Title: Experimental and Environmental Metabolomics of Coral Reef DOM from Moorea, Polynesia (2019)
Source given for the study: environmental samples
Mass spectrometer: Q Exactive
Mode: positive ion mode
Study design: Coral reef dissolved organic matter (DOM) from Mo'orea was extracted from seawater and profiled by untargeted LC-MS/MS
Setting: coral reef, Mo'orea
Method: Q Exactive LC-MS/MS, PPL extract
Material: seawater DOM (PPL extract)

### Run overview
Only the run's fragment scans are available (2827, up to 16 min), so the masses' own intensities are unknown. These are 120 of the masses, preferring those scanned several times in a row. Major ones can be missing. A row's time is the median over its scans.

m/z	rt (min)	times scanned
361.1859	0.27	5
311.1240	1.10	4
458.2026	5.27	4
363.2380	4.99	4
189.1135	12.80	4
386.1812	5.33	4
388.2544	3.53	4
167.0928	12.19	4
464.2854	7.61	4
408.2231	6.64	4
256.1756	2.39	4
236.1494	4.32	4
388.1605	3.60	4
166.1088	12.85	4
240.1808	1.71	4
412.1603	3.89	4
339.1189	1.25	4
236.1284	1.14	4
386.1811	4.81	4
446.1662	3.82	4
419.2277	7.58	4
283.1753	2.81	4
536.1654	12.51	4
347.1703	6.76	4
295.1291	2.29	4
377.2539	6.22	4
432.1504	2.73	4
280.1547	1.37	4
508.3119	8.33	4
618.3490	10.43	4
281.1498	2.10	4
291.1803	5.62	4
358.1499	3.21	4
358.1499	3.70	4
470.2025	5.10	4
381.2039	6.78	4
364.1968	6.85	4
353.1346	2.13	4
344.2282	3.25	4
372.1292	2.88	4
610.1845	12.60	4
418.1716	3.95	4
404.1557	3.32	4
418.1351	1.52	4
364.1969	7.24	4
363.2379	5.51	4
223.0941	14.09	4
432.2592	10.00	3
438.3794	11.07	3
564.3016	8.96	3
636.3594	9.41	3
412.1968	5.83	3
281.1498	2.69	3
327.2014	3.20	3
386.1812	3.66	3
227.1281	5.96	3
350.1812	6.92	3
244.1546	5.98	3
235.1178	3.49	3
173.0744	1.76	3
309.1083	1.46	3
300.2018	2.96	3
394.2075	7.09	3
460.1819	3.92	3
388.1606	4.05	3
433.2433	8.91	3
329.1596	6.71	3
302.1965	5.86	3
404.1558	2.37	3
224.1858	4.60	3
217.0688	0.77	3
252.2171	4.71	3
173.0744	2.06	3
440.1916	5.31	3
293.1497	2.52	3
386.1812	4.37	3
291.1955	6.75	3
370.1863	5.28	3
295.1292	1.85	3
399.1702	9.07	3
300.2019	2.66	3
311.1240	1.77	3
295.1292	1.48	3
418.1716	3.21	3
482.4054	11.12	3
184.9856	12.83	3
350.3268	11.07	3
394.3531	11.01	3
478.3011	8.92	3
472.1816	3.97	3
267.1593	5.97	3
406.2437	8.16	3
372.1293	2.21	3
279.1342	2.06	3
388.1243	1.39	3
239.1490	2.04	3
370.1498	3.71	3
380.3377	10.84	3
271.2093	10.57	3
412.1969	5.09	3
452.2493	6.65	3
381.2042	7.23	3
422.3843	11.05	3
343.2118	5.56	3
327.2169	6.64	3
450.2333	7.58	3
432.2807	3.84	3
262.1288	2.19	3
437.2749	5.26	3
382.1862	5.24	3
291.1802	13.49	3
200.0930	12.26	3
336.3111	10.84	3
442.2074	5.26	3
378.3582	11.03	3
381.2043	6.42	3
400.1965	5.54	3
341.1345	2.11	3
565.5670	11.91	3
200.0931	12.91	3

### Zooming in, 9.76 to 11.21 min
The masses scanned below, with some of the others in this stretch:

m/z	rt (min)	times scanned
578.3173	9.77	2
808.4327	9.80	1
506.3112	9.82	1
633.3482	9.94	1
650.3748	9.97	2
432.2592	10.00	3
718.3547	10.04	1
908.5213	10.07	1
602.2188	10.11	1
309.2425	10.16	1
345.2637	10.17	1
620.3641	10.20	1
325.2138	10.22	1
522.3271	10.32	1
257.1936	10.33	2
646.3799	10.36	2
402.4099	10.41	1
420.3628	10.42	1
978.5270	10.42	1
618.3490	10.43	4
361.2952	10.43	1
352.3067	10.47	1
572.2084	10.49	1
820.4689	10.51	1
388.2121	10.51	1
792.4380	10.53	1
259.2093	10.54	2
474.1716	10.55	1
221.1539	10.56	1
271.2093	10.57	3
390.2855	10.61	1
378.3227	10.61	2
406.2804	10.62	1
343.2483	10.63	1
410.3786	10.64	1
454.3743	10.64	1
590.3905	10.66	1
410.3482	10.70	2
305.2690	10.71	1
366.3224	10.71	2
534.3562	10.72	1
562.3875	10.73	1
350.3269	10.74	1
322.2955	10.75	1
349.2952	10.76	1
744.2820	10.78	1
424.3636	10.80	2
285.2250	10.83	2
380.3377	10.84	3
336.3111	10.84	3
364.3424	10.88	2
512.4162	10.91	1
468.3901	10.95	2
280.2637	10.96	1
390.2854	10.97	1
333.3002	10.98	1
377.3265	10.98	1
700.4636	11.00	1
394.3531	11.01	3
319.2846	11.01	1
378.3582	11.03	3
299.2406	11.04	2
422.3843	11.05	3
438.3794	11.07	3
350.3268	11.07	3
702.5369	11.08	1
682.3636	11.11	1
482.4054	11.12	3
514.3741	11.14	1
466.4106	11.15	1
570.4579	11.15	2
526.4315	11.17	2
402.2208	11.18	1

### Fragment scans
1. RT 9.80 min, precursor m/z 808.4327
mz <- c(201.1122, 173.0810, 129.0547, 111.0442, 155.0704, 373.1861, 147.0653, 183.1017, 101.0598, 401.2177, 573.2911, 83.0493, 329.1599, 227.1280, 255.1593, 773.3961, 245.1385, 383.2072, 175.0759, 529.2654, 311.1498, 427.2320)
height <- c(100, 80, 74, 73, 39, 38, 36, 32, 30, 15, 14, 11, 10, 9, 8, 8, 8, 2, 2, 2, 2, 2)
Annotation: Ion C38H66NO17+, likely [M+NH4]+ of C38H62O17; structure open.
Peak assignments: 83.0493 C5H7O+; 101.0598 C5H9O2+; 111.0442 C6H7O2+; 147.0653 C6H11O4+; 155.0704 C8H11O3+; 173.0810 C8H13O4+; 183.1017 C10H15O3+; 201.1122 C10H17O4+; 227.1280 C12H19O4+; 245.1385 C12H21O5+; 255.1593 C14H23O4+; 329.1599 C16H25O7+; 373.1861 C18H29O8+; 401.2177 C20H33O8+; 573.2911 C28H45O12+; 773.3961 C38H61O16+ (H2O + NH3 lost)

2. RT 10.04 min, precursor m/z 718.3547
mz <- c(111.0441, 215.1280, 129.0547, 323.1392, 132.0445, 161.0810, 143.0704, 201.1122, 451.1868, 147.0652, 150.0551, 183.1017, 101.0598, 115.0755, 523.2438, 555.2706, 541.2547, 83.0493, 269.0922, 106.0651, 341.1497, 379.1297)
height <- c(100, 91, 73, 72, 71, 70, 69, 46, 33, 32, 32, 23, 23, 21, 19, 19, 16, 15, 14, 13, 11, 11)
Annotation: By mass alone: 161.0810 C7H13O4+, 147.0652 C6H11O4+, 143.0704 C7H11O3+, 115.0755 C6H11O2+, 111.0441 C6H7O2+, 106.0651 C7H8N+, 101.0598 C5H9O2+, 83.0493 C5H7O+. Tentative formulas, best first: C36H52N3O12+, score 0.19. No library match.

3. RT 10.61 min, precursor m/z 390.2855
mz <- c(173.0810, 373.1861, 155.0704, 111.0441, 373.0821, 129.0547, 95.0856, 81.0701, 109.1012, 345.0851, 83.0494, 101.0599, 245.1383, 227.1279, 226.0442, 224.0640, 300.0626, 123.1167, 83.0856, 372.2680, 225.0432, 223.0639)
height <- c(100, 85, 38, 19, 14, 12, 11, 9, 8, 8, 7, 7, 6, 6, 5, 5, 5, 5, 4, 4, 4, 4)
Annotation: Ion C20H40NO6+, likely [M+NH4]+ of C20H36O6; structure open.
Peak assignments: 81.0701 C6H9+; 83.0494 C5H7O+; 95.0856 C7H11+; 101.0599 C5H9O2+; 109.1012 C8H13+; 111.0441 C6H7O2+; 123.1167 C9H15+; 155.0704 C8H11O3+; 173.0810 C8H13O4+; 245.1383 C12H21O5+ (C8H19NO lost)
Candidates for C20H36O6 [M+NH4]+, with the chance of each: 6-(2-dodecanoyloxyethoxy)-6-oxohexanoic acid, CCCCCCCCCCCC(=O)OCCOC(=O)CCCCC(=O)O: 0.25; something else: 0.75

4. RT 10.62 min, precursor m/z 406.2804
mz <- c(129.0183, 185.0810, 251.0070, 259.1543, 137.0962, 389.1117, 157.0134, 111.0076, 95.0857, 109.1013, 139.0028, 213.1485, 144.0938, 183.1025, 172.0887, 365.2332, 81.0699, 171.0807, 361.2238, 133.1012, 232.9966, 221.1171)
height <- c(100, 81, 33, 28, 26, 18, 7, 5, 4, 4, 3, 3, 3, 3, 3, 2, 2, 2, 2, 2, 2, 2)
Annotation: Tentatively CCCCCCOC(=O)C(O)(CC(=O)OCCCC)CC(=O)OCCCC or a related isomer (C20H36O7, [M+NH4]+).
Peak assignments: 111.0076 C5H3O3+; 129.0183 C5H5O4+; 137.0962 C9H13O+; 157.0134 C6H5O5+; 185.0810 C9H13O4+; 259.1543 C13H23O5+ (C7H17NO2 lost)
Candidates for C20H36O7 [M+NH4]+, with the chance of each: CCCCCCOC(=O)C(O)(CC(=O)OCCCC)CC(=O)OCCCC: 0.25; CCCCCCOC(=O)CC(O)(CC(=O)OCCCC)C(=O)OCCCC (in silico): 0.10; something else: 0.65

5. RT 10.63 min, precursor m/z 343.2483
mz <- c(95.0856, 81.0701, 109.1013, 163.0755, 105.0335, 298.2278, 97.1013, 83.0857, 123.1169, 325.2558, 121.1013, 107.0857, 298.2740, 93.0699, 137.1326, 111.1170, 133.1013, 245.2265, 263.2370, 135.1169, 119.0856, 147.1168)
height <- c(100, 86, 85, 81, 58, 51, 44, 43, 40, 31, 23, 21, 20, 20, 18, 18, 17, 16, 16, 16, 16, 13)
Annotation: Tentative composition C19H35O5+. A better scan would help confirm this.
Peak assignments: 81.0701 C6H9+; 83.0857 C6H11+; 93.0699 C7H9+; 95.0856 C7H11+; 97.1013 C7H13+; 105.0335 C7H5O+; 107.0857 C8H11+; 109.1013 C8H13+; 111.1170 C8H15+; 119.0856 C9H11+; 121.1013 C9H13+; 123.1169 C9H15+; 133.1013 C10H13+; 135.1169 C10H15+; 137.1326 C10H17+; 147.1168 C11H15+; 163.0755 C10H11O2+; 245.2265 C18H29+; 263.2370 C18H31O+ (CH4O4 lost)

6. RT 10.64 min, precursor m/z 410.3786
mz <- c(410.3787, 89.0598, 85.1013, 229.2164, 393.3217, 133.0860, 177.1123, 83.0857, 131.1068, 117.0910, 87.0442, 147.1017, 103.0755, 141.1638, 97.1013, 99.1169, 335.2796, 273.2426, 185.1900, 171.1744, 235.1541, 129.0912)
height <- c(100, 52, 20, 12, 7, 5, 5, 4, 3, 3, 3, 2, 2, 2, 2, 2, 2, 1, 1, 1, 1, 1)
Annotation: By mass alone: 133.0860 C6H13O3+, 131.1068 C7H15O2+, 117.0910 C6H13O2+, 89.0598 C4H9O2+, 87.0442 C4H7O2+, 85.1013 C6H13+, 83.0857 C6H11+. Commonly read as 89.0598 (polyethylene glycol unit), though other structures fit. No formula scored well. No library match.

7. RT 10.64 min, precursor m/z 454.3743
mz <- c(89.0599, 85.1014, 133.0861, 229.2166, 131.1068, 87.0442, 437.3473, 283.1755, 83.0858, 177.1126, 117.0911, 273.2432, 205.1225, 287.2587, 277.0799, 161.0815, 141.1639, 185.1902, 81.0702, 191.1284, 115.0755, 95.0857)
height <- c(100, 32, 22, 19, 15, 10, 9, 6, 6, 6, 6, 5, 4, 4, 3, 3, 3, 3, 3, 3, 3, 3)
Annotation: Tentatively CCCCCCCCCCCOCCOCCOCCOCCOCCOCCO or a related isomer (C23H48O7, [M+NH4]+).
Peak assignments: 83.0858 C6H11+; 85.1014 C6H13+; 87.0442 C4H7O2+; 89.0599 C4H9O2+; 117.0911 C6H13O2+; 131.1068 C7H15O2+; 133.0861 C6H13O3+; 177.1126 C8H17O4+; 205.1225 C13H17O2+; 229.2166 C14H29O2+; 283.1755 C12H27O7+ (C11H25N lost); 437.3473 C23H49O7+ (NH3 lost)

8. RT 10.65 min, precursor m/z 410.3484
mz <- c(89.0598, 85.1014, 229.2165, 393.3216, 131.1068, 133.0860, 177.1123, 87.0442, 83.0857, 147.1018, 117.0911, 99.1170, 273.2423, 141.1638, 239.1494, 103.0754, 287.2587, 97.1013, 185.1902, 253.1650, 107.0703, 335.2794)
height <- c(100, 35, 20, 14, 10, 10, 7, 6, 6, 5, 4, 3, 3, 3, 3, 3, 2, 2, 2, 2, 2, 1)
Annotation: Tentatively 2-[2-[2-[2-(2-undecoxyethoxy)ethoxy]ethoxy]ethoxy]ethanol, CCCCCCCCCCCOCCOCCOCCOCCOCCO or a related isomer (C21H44O6, [M+NH4]+).
Peak assignments: 83.0857 C6H11+; 85.1014 C6H13+; 87.0442 C4H7O2+; 117.0911 C6H13O2+; 131.1068 C7H15O2+; 147.1018 C7H15O3+; 393.3216 C21H45O6+ (NH3 lost)

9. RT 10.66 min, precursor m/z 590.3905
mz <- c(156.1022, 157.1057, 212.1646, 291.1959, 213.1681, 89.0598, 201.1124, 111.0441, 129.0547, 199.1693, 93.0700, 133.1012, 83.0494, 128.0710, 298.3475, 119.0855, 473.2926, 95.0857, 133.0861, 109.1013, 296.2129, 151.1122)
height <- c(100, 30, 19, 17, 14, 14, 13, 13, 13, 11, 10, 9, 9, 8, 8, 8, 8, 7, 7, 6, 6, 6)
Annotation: Tentative composition C30H56NO10+. A better scan would help confirm this.
Peak assignments: 83.0494 C5H7O+; 89.0598 C4H9O2+; 93.0700 C7H9+; 95.0857 C7H11+; 109.1013 C8H13+; 111.0441 C6H7O2+; 119.0855 C9H11+; 133.0861 C6H13O3+; 133.1012 C10H13+; 151.1122 C10H15O+; 156.1022 C8H14NO2+; 199.1693 C12H23O2+; 201.1124 C10H17O4+; 212.1646 C12H22NO2+; 291.1959 C18H27O3+; 298.3475 C20H44N+

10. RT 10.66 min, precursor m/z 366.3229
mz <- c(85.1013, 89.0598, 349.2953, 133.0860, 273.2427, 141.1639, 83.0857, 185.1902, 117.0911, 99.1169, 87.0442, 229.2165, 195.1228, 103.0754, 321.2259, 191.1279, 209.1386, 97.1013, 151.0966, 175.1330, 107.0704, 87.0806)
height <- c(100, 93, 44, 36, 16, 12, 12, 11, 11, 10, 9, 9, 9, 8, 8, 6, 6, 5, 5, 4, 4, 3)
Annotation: Losses from the precursor: NH3 to 349.2953. By mass alone: 151.0966 C6H15O4+, 141.1639 C10H21+, 133.0860 C6H13O3+, 117.0911 C6H13O2+, 103.0754 C5H11O2+, 99.1169 C7H15+, 97.1013 C7H13+, 89.0598 C4H9O2+, 87.0442 C4H7O2+, 85.1013 C6H13+, 83.0857 C6H11+. Commonly read as 133.0860 (polyethylene glycol unit), 89.0598 (polyethylene glycol unit), though other structures fit. No formula scored well. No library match.

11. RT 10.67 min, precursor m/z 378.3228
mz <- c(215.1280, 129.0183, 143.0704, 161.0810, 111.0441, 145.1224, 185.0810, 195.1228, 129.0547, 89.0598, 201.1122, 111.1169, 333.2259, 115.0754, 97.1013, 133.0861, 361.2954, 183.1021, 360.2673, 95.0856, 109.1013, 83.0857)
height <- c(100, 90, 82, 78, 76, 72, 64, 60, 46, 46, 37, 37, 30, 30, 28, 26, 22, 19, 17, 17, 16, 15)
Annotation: Losses from the precursor: NH3 to 361.2954. By mass alone: 161.0810 C7H13O4+, 145.1224 C8H17O2+, 143.0704 C7H11O3+, 133.0861 C6H13O3+, 129.0183 C5H5O4+, 115.0754 C6H11O2+, 111.1169 C8H15+, 111.0441 C6H7O2+, 109.1013 C8H13+, 97.1013 C7H13+, 95.0856 C7H11+, 89.0598 C4H9O2+, 83.0857 C6H11+. Commonly read as 133.0861 (polyethylene glycol unit), 89.0598 (polyethylene glycol unit), though other structures fit. No formula scored well. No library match.

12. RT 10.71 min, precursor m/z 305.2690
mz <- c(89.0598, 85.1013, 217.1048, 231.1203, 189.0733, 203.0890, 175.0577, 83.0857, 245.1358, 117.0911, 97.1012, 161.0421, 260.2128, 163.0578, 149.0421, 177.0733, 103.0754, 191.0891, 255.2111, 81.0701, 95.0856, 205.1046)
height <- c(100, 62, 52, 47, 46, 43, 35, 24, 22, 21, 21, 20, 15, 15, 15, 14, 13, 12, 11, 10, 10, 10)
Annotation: Ion C17H37O4+, likely [M+H]+ of C17H36O4; structure open.

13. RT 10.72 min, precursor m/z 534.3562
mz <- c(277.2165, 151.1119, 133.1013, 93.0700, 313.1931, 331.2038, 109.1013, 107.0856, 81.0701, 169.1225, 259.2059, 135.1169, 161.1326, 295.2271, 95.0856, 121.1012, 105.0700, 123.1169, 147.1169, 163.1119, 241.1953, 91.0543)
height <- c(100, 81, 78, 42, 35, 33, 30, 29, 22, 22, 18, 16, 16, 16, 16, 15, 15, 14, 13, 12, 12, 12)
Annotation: Tentative formulas, best first: C27H53NO7P+, score 0.80. The first would be C27H52NO7P as [M+H]+. If C27H53NO7P+: fragment formulas: 331.2038 C17H32O4P+, 313.1931 C17H30O3P+, 295.2271 C18H31O3+, 277.2165 C18H29O2+, 259.2059 C18H27O+, 241.1953 C18H25+, 169.1225 C10H17O2+, 163.1119 C11H15O+, 161.1326 C12H17+, 151.1119 C10H15O+, 147.1169 C11H15+, 135.1169 C10H15+, 133.1013 C10H13+, 123.1169 C9H15+, 121.1012 C9H13+, 109.1013 C8H13+, 107.0856 C8H11+, 105.0700 C8H9+, 95.0856 C7H11+, 93.0700 C7H9+, 91.0543 C7H7+, 81.0701 C6H9+. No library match.

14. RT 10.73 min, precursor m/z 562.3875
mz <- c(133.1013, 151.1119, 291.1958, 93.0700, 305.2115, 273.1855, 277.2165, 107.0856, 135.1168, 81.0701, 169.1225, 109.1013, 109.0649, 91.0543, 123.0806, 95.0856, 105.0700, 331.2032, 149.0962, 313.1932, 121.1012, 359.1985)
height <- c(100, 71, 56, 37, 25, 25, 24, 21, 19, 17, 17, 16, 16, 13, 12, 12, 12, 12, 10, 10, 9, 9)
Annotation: Tentative formulas, best first: C29H57NO7P+, score 0.81. The first would be C29H56NO7P as [M+H]+. If C29H57NO7P+: fragments: 359.1985 C18H32O5P+, 331.2032 C17H32O4P+, 313.1932 C17H30O3P+, 305.2115 C19H29O3+, 291.1958 C18H27O3+, 277.2165 C18H29O2+, 273.1855 C18H25O2+, 169.1225 C10H17O2+, 151.1119 C10H15O+, 149.0962 C10H13O+, 135.1168 C10H15+, 133.1013 C10H13+, 123.0806 C8H11O+, 121.1012 C9H13+, 109.1013 C8H13+, 109.0649 C7H9O+, 107.0856 C8H11+, 105.0700 C8H9+, 95.0856 C7H11+, 93.0700 C7H9+, 91.0543 C7H7+, 81.0701 C6H9+. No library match.

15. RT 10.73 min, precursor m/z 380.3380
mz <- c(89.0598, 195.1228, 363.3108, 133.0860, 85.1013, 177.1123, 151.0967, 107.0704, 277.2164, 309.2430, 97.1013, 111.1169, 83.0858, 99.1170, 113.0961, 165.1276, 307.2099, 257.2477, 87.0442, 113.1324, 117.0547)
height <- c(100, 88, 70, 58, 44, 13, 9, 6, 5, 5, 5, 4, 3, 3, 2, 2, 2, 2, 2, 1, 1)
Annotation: Likely 3,6,9,12-Tetraoxatetracosan-1-ol, CCCCCCCCCCCCOCCOCCOCCOCCO or a close isomer (C20H42O5, [M+NH4]+).
Peak assignments: 85.1013 C6H13+; 97.1013 C7H13+; 107.0704 C4H11O3+; 111.1169 C8H15+; 151.0967 C6H15O4+; 195.1228 C8H19O5+ (C12H27N lost); 363.3108 C20H43O5+ (NH3 lost)

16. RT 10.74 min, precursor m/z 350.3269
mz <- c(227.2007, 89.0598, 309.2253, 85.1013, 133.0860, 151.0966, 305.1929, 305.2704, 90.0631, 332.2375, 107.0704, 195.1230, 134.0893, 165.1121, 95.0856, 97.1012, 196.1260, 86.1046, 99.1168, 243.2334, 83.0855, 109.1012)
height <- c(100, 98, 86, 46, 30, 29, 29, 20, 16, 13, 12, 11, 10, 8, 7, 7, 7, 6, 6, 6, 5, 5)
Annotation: Tentative composition C19H44NO4+.

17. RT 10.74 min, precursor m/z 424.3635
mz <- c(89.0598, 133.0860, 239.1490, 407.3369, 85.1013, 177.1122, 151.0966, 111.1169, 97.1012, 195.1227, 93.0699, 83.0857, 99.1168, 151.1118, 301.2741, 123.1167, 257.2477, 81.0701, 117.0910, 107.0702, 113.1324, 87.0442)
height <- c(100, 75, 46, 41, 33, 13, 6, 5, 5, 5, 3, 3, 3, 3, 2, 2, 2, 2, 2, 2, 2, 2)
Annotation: Likely Laureth-5, CCCCCCCCCCCCOCCOCCOCCOCCOCCO or a close isomer (C22H46O6, [M+NH4]+). Class: Organooxygen compounds.
Peak assignments: 85.1013 C6H13+; 97.1012 C7H13+; 111.1169 C8H15+; 151.0966 C6H15O4+; 195.1227 C8H19O5+; 239.1490 C10H23O6+ (C12H27N lost); 407.3369 C22H47O6+ (NH3 lost)

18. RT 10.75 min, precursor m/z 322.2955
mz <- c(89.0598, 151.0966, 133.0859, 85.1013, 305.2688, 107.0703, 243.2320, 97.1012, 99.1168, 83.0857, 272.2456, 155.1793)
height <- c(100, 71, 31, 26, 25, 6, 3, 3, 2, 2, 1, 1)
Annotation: Appears at about the same time as scan 12, and together they fit one molecule, C17H36O4, as [M+H]+ there and [M+NH4]+ here. Tentatively 2-[2-(2-undecoxyethoxy)ethoxy]ethanol, CCCCCCCCCCCOCCOCCOCCO or a related isomer (C17H36O4, [M+NH4]+).
Peak assignments: 85.1013 C6H13+; 107.0703 C4H11O3+; 151.0966 C6H15O4+ (C11H25N lost); 305.2688 C17H37O4+ (NH3 lost)

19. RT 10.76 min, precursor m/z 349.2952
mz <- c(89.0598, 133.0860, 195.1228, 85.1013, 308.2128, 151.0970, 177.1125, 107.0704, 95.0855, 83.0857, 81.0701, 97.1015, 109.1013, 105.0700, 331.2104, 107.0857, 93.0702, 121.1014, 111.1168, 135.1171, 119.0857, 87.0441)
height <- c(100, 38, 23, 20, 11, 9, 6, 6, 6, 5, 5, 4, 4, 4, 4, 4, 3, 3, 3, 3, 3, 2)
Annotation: Tentatively 2-[2-[2-(2-undecoxyethoxy)ethoxy]ethoxy]ethanol, CCCCCCCCCCCOCCOCCOCCOCCO or a related isomer (C19H40O5, [M+H]+).
Peak assignments: 81.0701 C6H9+; 83.0857 C6H11+; 85.1013 C6H13+; 95.0855 C7H11+; 97.1015 C7H13+; 107.0704 C4H11O3+; 151.0970 C6H15O4+ (C13H26O lost); 195.1228 C8H19O5+ (C11H22 lost)

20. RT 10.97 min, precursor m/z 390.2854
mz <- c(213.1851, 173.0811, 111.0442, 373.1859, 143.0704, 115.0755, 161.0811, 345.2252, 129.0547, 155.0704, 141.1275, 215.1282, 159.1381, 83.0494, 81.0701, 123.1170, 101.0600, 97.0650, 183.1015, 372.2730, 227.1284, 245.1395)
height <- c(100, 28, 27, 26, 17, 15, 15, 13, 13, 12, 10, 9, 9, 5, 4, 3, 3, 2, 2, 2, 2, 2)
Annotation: Ion C20H40NO6+, likely [M+NH4]+ of C20H36O6; structure open.
Peak assignments: 83.0494 C5H7O+; 111.0442 C6H7O2+; 115.0755 C6H11O2+; 141.1275 C9H17O+; 143.0704 C7H11O3+; 155.0704 C8H11O3+; 159.1381 C9H19O2+; 161.0811 C7H13O4+; 173.0811 C8H13O4+; 213.1851 C13H25O2+ (C7H15NO4 lost); 215.1282 C11H19O4+ (C9H21NO2 lost)

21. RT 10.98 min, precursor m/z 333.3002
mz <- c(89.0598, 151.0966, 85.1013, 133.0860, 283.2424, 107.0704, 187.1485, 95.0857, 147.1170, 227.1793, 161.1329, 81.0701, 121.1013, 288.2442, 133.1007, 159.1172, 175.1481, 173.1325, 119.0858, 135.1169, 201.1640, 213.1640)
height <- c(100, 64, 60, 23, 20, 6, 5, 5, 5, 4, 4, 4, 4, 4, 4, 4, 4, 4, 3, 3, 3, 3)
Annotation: The ion is C19H41O4+.
Peak assignments: 81.0701 C6H9+; 85.1013 C6H13+; 95.0857 C7H11+; 107.0704 C4H11O3+; 147.1170 C11H15+; 151.0966 C6H15O4+ (C13H26 lost); 161.1329 C12H17+

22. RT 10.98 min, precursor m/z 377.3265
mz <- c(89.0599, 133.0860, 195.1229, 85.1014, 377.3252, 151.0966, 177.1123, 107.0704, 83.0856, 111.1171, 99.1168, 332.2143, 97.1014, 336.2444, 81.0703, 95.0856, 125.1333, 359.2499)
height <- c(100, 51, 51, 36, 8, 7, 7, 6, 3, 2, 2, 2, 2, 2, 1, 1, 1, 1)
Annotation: The ion is C21H45O5+.
Peak assignments: 85.1014 C6H13+; 107.0704 C4H11O3+; 151.0966 C6H15O4+; 195.1229 C8H19O5+ (C13H26 lost); 377.3252 C21H45O5+ precursor

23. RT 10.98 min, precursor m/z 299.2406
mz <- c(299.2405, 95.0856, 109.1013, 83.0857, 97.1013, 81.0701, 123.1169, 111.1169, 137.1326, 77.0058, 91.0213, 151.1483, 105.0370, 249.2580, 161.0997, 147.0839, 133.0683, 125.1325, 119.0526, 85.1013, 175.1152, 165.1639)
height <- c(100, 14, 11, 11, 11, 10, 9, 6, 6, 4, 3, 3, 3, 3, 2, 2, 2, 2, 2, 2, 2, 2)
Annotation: Ion C18H35OS+, likely [M+H]+ of C18H34OS; structure open.
Peak assignments: 77.0058 C2H5OS+; 81.0701 C6H9+; 83.0857 C6H11+; 85.1013 C6H13+; 91.0213 C3H7OS+; 95.0856 C7H11+; 97.1013 C7H13+; 105.0370 C4H9OS+ (C14H26 lost); 109.1013 C8H13+ (C10H22OS lost); 111.1169 C8H15+ (C10H20OS lost); 119.0526 C5H11OS+ (C13H24 lost); 123.1169 C9H15+ (C9H20OS lost); 125.1325 C9H17+ (C9H18OS lost); 133.0683 C6H13OS+ (C12H22 lost); 137.1326 C10H17+ (C8H18OS lost); 147.0839 C7H15OS+ (C11H20 lost); 151.1483 C11H19+ (C7H16OS lost); 161.0997 C8H17OS+ (C10H18 lost); 165.1639 C12H21+ (C6H14OS lost); 175.1152 C9H19OS+ (C9H16 lost); 249.2580 C18H33+ (H2OS lost); 299.2405 C18H35OS+ precursor

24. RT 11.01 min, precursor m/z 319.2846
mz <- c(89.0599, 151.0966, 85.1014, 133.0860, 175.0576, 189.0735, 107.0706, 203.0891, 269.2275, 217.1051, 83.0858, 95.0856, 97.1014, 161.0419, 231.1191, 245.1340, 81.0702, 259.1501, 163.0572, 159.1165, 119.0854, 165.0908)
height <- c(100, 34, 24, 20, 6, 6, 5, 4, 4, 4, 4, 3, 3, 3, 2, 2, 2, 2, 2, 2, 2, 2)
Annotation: C18H38O4, [M+H]+: Triethylene Glycol Monododecyl Ether or an isomer (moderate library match). CCCCCCCCCCCCOCCOCCOCCO Chain isomers are possible.
Peak assignments: 85.1014 C6H13+; 97.1014 C7H13+; 107.0706 C4H11O3+; 151.0966 C6H15O4+ (C12H24 lost)

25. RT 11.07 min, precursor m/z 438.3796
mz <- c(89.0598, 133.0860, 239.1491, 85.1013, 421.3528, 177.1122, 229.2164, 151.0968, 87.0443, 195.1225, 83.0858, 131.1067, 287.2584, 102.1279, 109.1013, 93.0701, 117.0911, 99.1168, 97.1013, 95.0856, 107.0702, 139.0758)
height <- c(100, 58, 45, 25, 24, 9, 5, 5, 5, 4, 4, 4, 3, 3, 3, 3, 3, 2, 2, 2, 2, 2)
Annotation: Ion C23H52NO6+, likely [M+NH4]+ of C23H48O6; structure open. Class: Organooxygen compounds.
Peak assignments: 85.1013 C6H13+; 87.0443 C4H7O2+; 151.0968 C6H15O4+; 229.2164 C14H29O2+; 239.1491 C10H23O6+ (C13H29N lost); 421.3528 C23H49O6+ (NH3 lost)

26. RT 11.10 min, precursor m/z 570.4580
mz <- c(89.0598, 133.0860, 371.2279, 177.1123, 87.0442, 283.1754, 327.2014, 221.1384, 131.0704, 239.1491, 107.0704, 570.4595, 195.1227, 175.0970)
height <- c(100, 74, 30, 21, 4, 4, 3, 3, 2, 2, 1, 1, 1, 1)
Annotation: Ion C29H64NO9+, likely [M+NH4]+ of C29H60O9; structure open.
Peak assignments: 89.0598 C4H9O2+; 133.0860 C6H13O3+; 177.1123 C8H17O4+; 371.2279 C16H35O9+ (C13H29N lost); 570.4595 C29H64NO9+ precursor
Candidates for C29H60O9 [M+NH4]+, with the chance of each: CCCCCCCCCCCC(C)OCCOCCOCCOCCOCCOCCOCCOCCO: 0.26; CCCCCCCCCCCCCOCCOCCOCCOCCOCCOCCOCCOCCO: 0.14; CCCCCCCCCCC(CC)OCCOCCOCCOCCOCCOCCOCCOCCO (in silico): 0.04; CCCCCCC(CCCCCC)OCCOCCOCCOCCOCCOCCOCCOCCO (in silico): 0.03; something else: 0.53

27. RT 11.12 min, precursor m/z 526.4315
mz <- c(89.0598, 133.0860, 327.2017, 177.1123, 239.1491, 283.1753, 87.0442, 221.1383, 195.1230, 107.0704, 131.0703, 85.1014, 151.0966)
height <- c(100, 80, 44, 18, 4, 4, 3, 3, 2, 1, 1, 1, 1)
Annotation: Ion C27H60NO8+, likely [M+NH4]+ of C27H56O8; structure open.
Peak assignments: 239.1491 C10H23O6+; 283.1753 C12H27O7+; 327.2017 C14H31O8+ (C13H29N lost)
Candidates for C27H56O8 [M+NH4]+, with the chance of each: CCCCCCCCCCCCCOCCOCCOCCOCCOCCOCCOCCO: 0.19; CCCCCCCCCCCC(C)OCCOCCOCCOCCOCCOCCOCCO (in silico): 0.10; something else: 0.71

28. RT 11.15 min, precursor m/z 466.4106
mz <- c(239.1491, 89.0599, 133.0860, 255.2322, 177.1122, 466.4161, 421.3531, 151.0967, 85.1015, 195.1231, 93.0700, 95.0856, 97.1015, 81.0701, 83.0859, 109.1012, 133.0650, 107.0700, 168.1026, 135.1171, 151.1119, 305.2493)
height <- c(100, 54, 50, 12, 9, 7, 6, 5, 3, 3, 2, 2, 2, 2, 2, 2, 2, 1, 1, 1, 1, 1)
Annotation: Ion C25H56NO6+, likely [M+NH4]+ of C25H52O6; structure open.
Peak assignments: 151.0967 C6H15O4+; 239.1491 C10H23O6+; 255.2322 C16H31O2+; 421.3531 C23H49O6+ (C2H7N lost); 466.4161 C25H56NO6+ precursor
Candidates for C25H52O6 [M+NH4]+, with the chance of each: CCCCCCCCCCCCCCCOCCOCCOCCOCCOCCO: 0.44; something else: 0.56

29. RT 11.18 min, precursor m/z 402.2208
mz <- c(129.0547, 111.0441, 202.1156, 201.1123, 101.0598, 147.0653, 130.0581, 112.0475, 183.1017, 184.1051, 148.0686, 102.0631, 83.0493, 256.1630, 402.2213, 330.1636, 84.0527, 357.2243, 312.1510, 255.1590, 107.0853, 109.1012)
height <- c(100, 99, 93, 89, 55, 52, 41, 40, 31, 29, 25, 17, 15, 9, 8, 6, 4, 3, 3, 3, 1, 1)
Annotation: Likely (AA-BD)2 cylic, O=C1CCCCC(=O)OCCCCOC(=O)CCCCC(=O)OCCCCO1 (C20H32O8, [M+H]+). What was isolated is the M+1 isotope of that ion.

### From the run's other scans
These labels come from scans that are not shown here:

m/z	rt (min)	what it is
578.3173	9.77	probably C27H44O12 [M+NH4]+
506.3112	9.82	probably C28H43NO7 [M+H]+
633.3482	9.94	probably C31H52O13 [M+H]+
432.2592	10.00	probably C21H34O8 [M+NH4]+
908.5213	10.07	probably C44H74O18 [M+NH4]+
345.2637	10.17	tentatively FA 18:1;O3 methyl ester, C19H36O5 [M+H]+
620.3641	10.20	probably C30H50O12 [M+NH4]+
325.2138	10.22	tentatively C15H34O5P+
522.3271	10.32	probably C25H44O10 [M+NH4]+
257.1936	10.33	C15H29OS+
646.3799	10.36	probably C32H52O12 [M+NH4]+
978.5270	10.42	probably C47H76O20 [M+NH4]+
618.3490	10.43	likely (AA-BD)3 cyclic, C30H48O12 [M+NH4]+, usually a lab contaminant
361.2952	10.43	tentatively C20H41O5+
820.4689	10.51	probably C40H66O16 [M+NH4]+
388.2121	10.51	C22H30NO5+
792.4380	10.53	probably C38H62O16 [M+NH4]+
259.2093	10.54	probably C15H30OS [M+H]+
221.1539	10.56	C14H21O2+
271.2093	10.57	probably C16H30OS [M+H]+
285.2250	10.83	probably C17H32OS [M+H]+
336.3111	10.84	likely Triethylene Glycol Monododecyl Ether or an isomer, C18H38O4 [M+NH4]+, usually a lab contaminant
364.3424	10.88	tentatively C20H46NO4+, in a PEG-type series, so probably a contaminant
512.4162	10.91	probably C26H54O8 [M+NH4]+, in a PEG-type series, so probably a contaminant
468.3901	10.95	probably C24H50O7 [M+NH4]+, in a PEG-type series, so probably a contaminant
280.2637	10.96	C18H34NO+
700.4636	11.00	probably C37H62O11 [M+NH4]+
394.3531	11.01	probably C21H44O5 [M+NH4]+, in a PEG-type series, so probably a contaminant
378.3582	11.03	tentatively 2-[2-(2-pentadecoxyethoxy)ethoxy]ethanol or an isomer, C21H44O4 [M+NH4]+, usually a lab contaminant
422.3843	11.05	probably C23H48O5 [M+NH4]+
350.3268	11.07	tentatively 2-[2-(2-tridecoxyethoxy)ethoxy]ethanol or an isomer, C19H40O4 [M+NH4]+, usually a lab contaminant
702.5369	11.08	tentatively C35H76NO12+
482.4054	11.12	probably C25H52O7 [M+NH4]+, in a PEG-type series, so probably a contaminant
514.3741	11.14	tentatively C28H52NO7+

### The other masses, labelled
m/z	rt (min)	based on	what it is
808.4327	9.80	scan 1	probably C38H62O17 [M+NH4]+
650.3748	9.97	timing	probably [M+NH4]+ of the molecule that gives 633.3482 (C31H52O13)
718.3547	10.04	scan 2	no label
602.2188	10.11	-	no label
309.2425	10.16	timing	probably [M+H-2H2O]+ of the molecule that gives 345.2637 (tentatively FA 18:1;O3 methyl ester)
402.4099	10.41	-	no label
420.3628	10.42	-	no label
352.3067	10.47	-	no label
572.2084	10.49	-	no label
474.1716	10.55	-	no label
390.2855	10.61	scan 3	probably C20H36O6 [M+NH4]+
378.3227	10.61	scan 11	no label
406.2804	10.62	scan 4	tentatively CCCCCCOC(=O)C(O)(CC(=O)OCCCC)CC(=O)OCCCC or an isomer, C20H36O7 [M+NH4]+, usually a lab contaminant
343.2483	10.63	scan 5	tentatively C19H35O5+
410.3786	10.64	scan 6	no label
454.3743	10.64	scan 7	tentatively CCCCCCCCCCCOCCOCCOCCOCCOCCOCCO or an isomer, C23H48O7 [M+NH4]+, usually a lab contaminant
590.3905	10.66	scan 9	tentatively C30H56NO10+
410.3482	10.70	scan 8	tentatively 2-[2-[2-[2-(2-undecoxyethoxy)ethoxy]ethoxy]ethoxy]ethanol or an isomer, C21H44O6 [M+NH4]+, usually a lab contaminant
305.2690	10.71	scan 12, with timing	probably [M+H]+ of the molecule that gives 322.2955 (tentatively 2-[2-(2-undecoxyethoxy)ethoxy]ethanol or an isomer), usually a lab contaminant
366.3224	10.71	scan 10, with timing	probably [M+NH4]+ of the molecule that gives 349.2952 (C19H40O5), usually a lab contaminant
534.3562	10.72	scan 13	no label
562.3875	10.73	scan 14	no label
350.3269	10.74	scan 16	tentatively C19H44NO4+, in a PEG-type series, so probably a contaminant
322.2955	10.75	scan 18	tentatively 2-[2-(2-undecoxyethoxy)ethoxy]ethanol or an isomer, C17H36O4 [M+NH4]+, usually a lab contaminant
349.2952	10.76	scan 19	tentatively 2-[2-[2-(2-undecoxyethoxy)ethoxy]ethoxy]ethanol or an isomer, C19H40O5 [M+H]+, usually a lab contaminant
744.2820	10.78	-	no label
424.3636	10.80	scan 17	likely Laureth-5 or an isomer, C22H46O6 [M+NH4]+, usually a lab contaminant
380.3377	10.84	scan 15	likely 3,6,9,12-Tetraoxatetracosan-1-ol or an isomer, C20H42O5 [M+NH4]+, usually a lab contaminant
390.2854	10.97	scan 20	probably C20H36O6 [M+NH4]+
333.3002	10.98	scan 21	C19H41O4+
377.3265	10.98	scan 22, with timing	probably [M+H]+ of the molecule that gives 394.3531 (C21H44O5), in a PEG-type series, so probably a contaminant
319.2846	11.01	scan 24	tentatively Triethylene Glycol Monododecyl Ether or an isomer, C18H38O4 [M+H]+, usually a lab contaminant
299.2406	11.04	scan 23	probably C18H34OS [M+H]+
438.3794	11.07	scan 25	probably C23H48O6 [M+NH4]+, in a PEG-type series, so probably a contaminant
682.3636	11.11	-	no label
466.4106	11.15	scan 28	probably C25H52O6 [M+NH4]+
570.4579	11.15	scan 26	probably C29H60O9 [M+NH4]+, in a PEG-type series, so probably a contaminant
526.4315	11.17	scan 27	probably C27H56O8 [M+NH4]+, in a PEG-type series, so probably a contaminant
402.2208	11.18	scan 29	perhaps an isotope peak of C20H33O8+

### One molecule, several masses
- At 9.94 min, 2 masses probably come from one molecule, C31H52O13: 633.3482 [M+H]+ and 650.3748 [M+NH4]+.
- At 10.17 min, 2 masses probably come from one molecule, tentatively FA 18:1;O3 methyl ester (C19H36O5): 345.2637 [M+H]+ and 309.2425 [M+H-2H2O]+.
- At 10.75 min, 2 masses probably come from one molecule, tentatively 2-[2-(2-undecoxyethoxy)ethoxy]ethanol or an isomer (C17H36O4), usually a lab contaminant: 322.2955 [M+NH4]+ and 305.2690 [M+H]+.
- At 10.76 min, 2 masses probably come from one molecule, tentatively 2-[2-[2-(2-undecoxyethoxy)ethoxy]ethoxy]ethanol or an isomer (C19H40O5), usually a lab contaminant: 349.2952 [M+H]+ and 366.3224 [M+NH4]+.
- At 11.01 min, 2 masses probably come from one molecule, C21H44O5, in a PEG-type series, so probably a contaminant: 394.3531 [M+NH4]+ and 377.3265 [M+H]+.